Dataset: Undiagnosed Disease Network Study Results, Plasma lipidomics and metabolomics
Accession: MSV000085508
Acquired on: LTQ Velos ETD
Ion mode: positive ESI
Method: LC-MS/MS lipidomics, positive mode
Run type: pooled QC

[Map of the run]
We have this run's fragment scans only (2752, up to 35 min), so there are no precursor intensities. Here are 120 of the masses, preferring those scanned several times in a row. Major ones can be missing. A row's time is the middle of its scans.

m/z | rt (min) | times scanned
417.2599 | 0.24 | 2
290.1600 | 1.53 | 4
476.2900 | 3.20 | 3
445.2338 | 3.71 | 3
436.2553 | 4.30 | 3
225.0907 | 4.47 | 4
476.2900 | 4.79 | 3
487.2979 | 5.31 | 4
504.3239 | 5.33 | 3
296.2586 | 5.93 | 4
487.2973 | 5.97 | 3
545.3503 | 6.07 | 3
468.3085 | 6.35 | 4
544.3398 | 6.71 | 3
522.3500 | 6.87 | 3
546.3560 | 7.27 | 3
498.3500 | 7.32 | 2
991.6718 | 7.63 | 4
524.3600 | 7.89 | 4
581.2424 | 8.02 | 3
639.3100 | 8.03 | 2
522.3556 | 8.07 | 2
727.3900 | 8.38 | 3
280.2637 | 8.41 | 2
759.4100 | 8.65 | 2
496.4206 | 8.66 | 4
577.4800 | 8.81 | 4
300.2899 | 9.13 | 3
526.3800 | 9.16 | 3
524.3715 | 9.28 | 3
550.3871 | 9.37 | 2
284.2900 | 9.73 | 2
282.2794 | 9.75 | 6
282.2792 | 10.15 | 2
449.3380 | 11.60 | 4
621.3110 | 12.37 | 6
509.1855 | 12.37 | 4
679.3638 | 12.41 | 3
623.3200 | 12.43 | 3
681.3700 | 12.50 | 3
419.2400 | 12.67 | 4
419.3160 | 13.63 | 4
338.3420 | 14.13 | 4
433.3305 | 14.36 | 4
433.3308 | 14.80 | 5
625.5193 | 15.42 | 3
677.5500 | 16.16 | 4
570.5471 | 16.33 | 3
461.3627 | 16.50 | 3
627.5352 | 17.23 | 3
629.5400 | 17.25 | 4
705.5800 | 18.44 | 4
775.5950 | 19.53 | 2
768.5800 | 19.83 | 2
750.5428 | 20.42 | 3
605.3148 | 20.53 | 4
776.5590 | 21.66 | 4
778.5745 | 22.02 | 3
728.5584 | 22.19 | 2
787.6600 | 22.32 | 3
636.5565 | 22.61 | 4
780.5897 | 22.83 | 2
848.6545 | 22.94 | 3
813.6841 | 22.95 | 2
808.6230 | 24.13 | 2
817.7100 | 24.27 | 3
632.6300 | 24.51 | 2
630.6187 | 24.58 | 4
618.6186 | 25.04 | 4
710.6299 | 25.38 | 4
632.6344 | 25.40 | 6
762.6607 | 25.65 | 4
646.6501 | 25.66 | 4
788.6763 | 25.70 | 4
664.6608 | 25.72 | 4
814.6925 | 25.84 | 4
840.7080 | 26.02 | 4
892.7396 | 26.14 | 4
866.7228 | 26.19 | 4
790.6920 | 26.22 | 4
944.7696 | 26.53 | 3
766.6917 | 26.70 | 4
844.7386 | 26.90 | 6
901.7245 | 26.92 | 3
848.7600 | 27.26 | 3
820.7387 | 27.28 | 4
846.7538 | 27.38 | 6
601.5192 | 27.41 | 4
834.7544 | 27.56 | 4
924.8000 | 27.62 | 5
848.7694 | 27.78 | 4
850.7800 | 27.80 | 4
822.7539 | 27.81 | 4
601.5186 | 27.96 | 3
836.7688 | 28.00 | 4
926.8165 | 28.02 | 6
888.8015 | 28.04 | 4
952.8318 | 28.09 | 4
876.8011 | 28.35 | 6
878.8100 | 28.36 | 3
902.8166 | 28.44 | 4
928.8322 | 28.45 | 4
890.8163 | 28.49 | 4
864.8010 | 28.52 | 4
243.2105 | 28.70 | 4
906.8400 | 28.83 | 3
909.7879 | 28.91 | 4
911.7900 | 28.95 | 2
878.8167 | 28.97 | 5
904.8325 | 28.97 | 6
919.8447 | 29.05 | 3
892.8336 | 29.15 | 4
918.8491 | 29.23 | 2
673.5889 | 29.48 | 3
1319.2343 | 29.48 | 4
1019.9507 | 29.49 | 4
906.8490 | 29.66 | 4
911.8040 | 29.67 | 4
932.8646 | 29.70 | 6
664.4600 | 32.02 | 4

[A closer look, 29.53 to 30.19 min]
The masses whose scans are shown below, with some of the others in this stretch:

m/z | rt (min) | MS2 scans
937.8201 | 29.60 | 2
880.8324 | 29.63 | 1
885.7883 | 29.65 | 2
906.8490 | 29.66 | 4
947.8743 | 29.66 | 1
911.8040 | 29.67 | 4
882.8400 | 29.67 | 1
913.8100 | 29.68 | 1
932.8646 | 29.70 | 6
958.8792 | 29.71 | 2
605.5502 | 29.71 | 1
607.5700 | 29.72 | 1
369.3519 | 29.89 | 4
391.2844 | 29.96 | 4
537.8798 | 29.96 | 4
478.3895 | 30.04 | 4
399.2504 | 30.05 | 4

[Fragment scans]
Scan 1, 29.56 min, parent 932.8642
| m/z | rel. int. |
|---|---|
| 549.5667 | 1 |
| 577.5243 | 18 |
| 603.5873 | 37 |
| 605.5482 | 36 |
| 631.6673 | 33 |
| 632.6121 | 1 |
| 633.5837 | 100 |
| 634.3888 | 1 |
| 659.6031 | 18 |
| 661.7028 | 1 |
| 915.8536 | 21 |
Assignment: Likely formula C59H110O6 ([M+NH4]+, ion C59H114NO6+).

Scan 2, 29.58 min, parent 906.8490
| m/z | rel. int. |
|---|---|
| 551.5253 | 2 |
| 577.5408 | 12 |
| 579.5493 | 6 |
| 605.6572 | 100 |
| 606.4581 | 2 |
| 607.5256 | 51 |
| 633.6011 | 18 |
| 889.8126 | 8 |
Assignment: Best ion formula, uncertain: C57H112NO6+.

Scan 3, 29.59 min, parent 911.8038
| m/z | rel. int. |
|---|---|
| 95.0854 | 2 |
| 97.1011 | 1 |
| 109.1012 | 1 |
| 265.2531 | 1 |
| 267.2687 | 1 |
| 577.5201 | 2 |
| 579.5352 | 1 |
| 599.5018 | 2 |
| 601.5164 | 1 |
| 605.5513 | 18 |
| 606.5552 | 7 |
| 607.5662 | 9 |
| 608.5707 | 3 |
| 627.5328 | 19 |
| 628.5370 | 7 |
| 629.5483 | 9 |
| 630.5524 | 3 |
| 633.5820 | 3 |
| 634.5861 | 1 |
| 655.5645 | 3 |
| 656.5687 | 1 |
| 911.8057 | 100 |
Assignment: Likely formula C57H108O6 ([M+Na]+, ion C57H108NaO6+). Confidence 0.87. Class: Glycerolipids.
Fragment ions:
  95.0854 = C7H11+
  97.1011 = C7H13+
  109.1012 = C8H13+
  265.2531 = C18H33O+
  267.2687 = C18H35O+
  577.5201 = C37H69O4+
  579.5352 = C37H71O4+
  599.5018 = C37H68NaO4+
  601.5164 = C37H70NaO4+
  605.5513 = C39H73O4+
  627.5328 = C39H72NaO4+
  655.5645 = C41H76NaO4+
  911.8057 = precursor

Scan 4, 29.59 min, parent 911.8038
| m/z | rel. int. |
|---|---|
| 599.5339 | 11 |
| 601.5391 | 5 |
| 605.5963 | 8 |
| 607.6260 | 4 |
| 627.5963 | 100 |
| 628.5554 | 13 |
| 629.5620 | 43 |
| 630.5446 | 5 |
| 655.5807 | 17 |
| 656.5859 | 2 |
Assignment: Ion formula C57H108NaO6+; adduct and structure open. A better scan would help confirm this.

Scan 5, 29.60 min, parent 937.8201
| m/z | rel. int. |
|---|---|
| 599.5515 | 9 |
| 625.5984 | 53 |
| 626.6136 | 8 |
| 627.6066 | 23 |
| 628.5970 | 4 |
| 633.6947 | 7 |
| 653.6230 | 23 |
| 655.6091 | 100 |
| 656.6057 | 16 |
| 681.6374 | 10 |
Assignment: Ion formula C59H110NaO6+; adduct and structure open. A better scan would help confirm this.

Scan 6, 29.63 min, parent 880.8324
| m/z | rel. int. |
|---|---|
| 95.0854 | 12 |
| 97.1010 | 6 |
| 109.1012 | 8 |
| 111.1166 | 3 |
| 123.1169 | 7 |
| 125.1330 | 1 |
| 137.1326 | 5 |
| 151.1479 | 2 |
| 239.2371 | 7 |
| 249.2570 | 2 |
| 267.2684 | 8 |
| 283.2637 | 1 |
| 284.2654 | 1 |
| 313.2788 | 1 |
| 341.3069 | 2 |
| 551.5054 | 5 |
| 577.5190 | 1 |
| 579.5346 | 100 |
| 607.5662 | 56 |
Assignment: Lipid: TG 52:0 (C55H106O6, [M+NH4]+). Only the total of carbons and double bonds is known.
Fragment ions:
  95.0854 = C7H11+
  97.1010 = C7H13+
  109.1012 = C8H13+
  123.1169 = C9H15+
  137.1326 = C10H17+
  239.2371 = C16H31O+
  267.2684 = C18H35O+
  551.5054 = C35H67O4+
  579.5346 = C37H71O4+
  607.5662 = C39H75O4+

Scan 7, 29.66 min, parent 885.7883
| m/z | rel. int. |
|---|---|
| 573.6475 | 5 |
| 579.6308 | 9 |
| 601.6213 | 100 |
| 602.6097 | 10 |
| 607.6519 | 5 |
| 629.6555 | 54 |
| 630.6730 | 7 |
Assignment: Appears at about the same time as scan 6, and the two masses fit one molecule, C55H106O6, as [M+NH4]+ there and [M+Na]+ here. So this ion is probably C55H106NaO6+.

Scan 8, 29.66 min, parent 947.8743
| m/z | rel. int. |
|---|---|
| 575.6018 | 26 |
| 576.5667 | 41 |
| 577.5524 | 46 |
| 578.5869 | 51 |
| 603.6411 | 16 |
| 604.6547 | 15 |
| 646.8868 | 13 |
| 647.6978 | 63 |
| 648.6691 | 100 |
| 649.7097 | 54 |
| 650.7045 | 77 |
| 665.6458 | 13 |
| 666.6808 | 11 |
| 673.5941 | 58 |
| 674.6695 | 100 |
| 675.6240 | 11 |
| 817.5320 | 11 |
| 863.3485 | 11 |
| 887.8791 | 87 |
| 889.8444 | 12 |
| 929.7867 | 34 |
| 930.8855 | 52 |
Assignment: Best ion formula, uncertain: C59H115N2O6+. This ion alone may not settle the call.

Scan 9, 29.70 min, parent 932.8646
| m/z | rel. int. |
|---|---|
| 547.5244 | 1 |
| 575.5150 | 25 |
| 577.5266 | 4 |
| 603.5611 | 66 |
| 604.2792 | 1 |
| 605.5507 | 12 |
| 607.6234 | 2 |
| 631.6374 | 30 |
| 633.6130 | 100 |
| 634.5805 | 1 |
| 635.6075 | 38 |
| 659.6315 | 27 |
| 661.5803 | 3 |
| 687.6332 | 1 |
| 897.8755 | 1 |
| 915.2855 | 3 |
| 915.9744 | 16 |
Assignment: Best ion formula, uncertain: C59H114NO6+.

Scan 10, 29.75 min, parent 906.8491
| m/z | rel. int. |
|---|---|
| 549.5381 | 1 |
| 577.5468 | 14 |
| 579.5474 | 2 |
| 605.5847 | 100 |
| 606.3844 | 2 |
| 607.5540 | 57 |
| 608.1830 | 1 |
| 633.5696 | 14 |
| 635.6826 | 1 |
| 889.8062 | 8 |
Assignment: Elutes with scan 3, and the two masses fit one molecule, C57H108O6, as [M+Na]+ there and [M+NH4]+ here. The ion is then C57H112NO6+.

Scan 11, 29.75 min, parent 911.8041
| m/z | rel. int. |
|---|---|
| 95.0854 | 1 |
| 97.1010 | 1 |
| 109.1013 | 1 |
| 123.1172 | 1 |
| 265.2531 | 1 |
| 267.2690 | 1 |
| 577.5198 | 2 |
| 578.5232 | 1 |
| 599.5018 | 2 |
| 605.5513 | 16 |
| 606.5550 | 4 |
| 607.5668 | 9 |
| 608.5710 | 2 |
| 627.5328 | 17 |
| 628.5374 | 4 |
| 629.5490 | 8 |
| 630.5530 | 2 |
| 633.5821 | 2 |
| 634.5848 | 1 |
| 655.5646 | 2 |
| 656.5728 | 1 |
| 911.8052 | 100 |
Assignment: Likely formula C57H108O6 ([M+Na]+, ion C57H108NaO6+). Confidence 0.87. Class: Glycerolipids.
Fragment ions:
  95.0854 = C7H11+
  97.1010 = C7H13+
  109.1013 = C8H13+
  265.2531 = C18H33O+
  267.2690 = C18H35O+
  577.5198 = C37H69O4+
  599.5018 = C37H68NaO4+
  605.5513 = C39H73O4+
  607.5668 = C39H75O4+
  627.5328 = C39H72NaO4+
  655.5646 = C41H76NaO4+
  911.8052 = precursor

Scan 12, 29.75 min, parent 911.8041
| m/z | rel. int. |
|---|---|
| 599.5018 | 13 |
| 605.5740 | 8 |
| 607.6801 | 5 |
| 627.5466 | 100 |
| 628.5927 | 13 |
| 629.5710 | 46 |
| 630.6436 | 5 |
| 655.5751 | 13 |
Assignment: Ion formula C57H108NaO6+; adduct and structure open. A better scan would help confirm this.

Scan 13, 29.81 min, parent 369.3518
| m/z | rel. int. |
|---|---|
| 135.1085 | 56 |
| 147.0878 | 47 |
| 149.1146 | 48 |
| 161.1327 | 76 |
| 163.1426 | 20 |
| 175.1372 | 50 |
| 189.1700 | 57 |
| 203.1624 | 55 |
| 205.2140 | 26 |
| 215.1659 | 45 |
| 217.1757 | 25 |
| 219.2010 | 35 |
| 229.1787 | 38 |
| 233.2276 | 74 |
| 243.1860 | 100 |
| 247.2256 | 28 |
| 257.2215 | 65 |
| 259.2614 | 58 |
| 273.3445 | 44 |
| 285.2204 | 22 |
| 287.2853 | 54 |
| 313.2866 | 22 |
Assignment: Best ion formula, uncertain: C27H45+. A better scan would help confirm this. Much of the strong signal is not assigned to this ion.

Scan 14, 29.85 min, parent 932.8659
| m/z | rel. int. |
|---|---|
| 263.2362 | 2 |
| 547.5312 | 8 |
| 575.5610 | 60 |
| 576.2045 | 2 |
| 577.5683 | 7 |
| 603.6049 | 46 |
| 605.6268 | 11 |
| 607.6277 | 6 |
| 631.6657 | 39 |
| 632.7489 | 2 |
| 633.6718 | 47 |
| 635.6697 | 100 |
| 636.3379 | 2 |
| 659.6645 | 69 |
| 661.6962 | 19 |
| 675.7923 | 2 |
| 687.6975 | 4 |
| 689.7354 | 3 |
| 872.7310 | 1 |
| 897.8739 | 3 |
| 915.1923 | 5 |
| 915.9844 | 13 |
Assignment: Ion formula C59H114NO6+; adduct and structure open. A better scan would help confirm this.

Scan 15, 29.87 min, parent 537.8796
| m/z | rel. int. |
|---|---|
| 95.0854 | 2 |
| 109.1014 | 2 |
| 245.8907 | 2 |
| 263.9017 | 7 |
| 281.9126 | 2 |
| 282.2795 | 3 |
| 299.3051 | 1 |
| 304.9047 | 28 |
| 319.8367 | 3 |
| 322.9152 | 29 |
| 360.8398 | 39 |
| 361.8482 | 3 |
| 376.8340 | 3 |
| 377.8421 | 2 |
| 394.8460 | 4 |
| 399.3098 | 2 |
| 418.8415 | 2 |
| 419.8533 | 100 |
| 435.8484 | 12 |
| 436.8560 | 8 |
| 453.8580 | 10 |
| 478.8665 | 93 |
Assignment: Reads as inorganic or metal-containing ion. Confidence 0.80.

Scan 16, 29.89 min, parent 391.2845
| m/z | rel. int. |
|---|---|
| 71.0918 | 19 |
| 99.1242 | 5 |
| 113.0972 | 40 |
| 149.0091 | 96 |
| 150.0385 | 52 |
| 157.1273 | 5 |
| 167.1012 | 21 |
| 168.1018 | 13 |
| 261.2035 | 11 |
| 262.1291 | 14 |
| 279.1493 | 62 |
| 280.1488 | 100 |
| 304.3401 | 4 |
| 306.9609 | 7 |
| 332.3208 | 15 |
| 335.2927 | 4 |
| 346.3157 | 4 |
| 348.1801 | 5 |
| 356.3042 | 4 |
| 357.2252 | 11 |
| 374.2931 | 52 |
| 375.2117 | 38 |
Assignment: Best ion formula, uncertain: C24H39O4+. A better scan would help confirm this. Much of the strong signal is not assigned to this ion.

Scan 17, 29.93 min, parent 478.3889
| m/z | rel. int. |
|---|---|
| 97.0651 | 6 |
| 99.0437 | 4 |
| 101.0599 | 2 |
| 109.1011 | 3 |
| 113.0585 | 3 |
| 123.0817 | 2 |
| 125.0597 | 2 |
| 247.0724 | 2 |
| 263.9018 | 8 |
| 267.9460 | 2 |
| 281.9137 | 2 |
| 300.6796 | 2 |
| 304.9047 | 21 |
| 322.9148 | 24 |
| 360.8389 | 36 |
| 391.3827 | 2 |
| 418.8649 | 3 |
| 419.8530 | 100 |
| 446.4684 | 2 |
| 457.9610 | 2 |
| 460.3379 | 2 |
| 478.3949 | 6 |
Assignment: Best ion formula, uncertain: C29H52NO4+. A better scan would help confirm this. Much of the strong signal is not assigned to this ion.

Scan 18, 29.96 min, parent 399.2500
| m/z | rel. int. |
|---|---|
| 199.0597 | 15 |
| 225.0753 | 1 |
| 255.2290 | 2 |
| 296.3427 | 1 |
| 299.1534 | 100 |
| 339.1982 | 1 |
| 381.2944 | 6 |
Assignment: Ion formula C18H40O7P+; adduct and structure open. A better scan would help confirm this. Much of the strong signal is not assigned to this ion.

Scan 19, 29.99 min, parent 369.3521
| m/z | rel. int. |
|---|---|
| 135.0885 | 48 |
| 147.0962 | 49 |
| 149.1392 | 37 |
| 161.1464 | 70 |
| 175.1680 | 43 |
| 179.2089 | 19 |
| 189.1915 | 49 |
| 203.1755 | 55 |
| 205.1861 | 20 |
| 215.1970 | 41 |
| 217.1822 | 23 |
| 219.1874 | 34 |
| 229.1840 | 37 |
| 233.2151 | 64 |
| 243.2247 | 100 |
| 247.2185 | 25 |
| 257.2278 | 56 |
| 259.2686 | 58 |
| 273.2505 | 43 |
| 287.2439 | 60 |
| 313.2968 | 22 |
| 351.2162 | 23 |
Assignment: Best ion formula, uncertain: C27H45+. A better scan would help confirm this. Much of the strong signal is not assigned to this ion.

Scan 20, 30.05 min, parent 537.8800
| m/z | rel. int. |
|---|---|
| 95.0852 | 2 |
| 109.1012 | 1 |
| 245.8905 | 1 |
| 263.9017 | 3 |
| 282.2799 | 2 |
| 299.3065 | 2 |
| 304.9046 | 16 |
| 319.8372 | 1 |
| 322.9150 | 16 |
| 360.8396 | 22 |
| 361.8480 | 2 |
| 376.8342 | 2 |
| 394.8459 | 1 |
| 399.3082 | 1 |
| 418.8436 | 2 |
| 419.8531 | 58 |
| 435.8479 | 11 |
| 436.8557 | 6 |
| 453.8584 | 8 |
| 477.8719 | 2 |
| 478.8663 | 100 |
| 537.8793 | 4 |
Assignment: Reads as inorganic or metal-containing ion. Confidence 0.80.

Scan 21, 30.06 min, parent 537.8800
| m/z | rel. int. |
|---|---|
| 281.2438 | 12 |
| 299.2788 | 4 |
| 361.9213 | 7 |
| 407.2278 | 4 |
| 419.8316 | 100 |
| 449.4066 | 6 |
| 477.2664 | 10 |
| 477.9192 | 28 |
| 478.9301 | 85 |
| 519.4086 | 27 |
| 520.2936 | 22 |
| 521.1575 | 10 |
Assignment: Reads as inorganic or metal-containing ion. A better scan would help confirm this. Confidence 0.78.

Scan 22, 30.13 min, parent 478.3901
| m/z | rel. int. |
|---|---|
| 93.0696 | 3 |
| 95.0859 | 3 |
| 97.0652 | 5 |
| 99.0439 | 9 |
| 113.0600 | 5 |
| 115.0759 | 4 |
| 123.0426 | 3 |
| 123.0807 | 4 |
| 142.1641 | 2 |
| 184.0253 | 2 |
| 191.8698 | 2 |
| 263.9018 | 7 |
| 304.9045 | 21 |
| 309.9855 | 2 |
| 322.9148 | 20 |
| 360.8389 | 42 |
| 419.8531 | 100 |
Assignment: Best ion formula, uncertain: C29H52NO4+. A better scan would help confirm this. Much of the strong signal is not assigned to this ion.

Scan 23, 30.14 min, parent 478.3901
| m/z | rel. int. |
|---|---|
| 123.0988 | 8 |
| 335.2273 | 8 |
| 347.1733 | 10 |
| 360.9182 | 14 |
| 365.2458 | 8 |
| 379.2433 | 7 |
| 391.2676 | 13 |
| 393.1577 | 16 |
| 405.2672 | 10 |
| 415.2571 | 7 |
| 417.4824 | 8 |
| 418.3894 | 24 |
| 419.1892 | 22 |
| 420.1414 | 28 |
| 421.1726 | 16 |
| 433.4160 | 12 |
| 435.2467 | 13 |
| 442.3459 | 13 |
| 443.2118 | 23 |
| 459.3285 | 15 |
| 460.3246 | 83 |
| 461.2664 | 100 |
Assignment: Best ion formula, uncertain: C29H52NO4+. A better scan would help confirm this.

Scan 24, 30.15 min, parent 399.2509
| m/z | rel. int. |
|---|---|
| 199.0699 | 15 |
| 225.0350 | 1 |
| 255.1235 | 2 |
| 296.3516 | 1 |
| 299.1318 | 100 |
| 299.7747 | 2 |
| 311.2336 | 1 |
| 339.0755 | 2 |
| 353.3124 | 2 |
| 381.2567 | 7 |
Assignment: Ion formula C18H40O7P+; adduct and structure open. A better scan would help confirm this. Much of the strong signal is not assigned to this ion.

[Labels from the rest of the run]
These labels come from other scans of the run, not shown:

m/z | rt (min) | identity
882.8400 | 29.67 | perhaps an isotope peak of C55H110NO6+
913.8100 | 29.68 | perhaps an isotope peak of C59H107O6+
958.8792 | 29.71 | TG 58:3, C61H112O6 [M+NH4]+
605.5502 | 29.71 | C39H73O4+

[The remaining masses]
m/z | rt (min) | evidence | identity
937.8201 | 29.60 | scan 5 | probably C59H110NaO6+
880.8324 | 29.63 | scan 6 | TG 52:0, C55H106O6 [M+NH4]+
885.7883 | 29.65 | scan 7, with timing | probably [M+Na]+ of the molecule that gives 880.8324 (TG 52:0)
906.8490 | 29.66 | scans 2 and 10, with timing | probably [M+NH4]+ of the molecule that gives 911.8040 (C57H108O6)
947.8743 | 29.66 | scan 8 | tentatively C59H115N2O6+
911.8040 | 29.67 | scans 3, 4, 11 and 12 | probably C57H108O6 [M+Na]+
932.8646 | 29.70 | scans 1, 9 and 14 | probably C59H110O6 [M+NH4]+
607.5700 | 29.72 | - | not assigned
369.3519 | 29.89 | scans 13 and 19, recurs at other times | tentatively C27H45+ (the spectrum may be mixed) (perhaps background, or a peak's tail)
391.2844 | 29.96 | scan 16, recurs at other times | tentatively C24H39O4+ (the spectrum may be mixed) (perhaps background, or a peak's tail)
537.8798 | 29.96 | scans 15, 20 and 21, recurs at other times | probably an inorganic or metal-containing ion (perhaps background, or a peak's tail)
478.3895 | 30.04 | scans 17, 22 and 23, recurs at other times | tentatively C29H52NO4+ (the spectrum may be mixed) (perhaps background, or a peak's tail)
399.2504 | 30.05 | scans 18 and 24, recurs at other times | probably C18H40O7P+ (the spectrum may be mixed) (perhaps background, or a peak's tail)

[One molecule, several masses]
- At 29.63 min, 2 masses probably come from one molecule, TG 52:0 (C55H106O6): 880.8324 [M+NH4]+ and 885.7883 [M+Na]+.
- At 29.67 min, 2 masses probably come from one molecule, C57H108O6: 911.8040 [M+Na]+ and 906.8490 [M+NH4]+.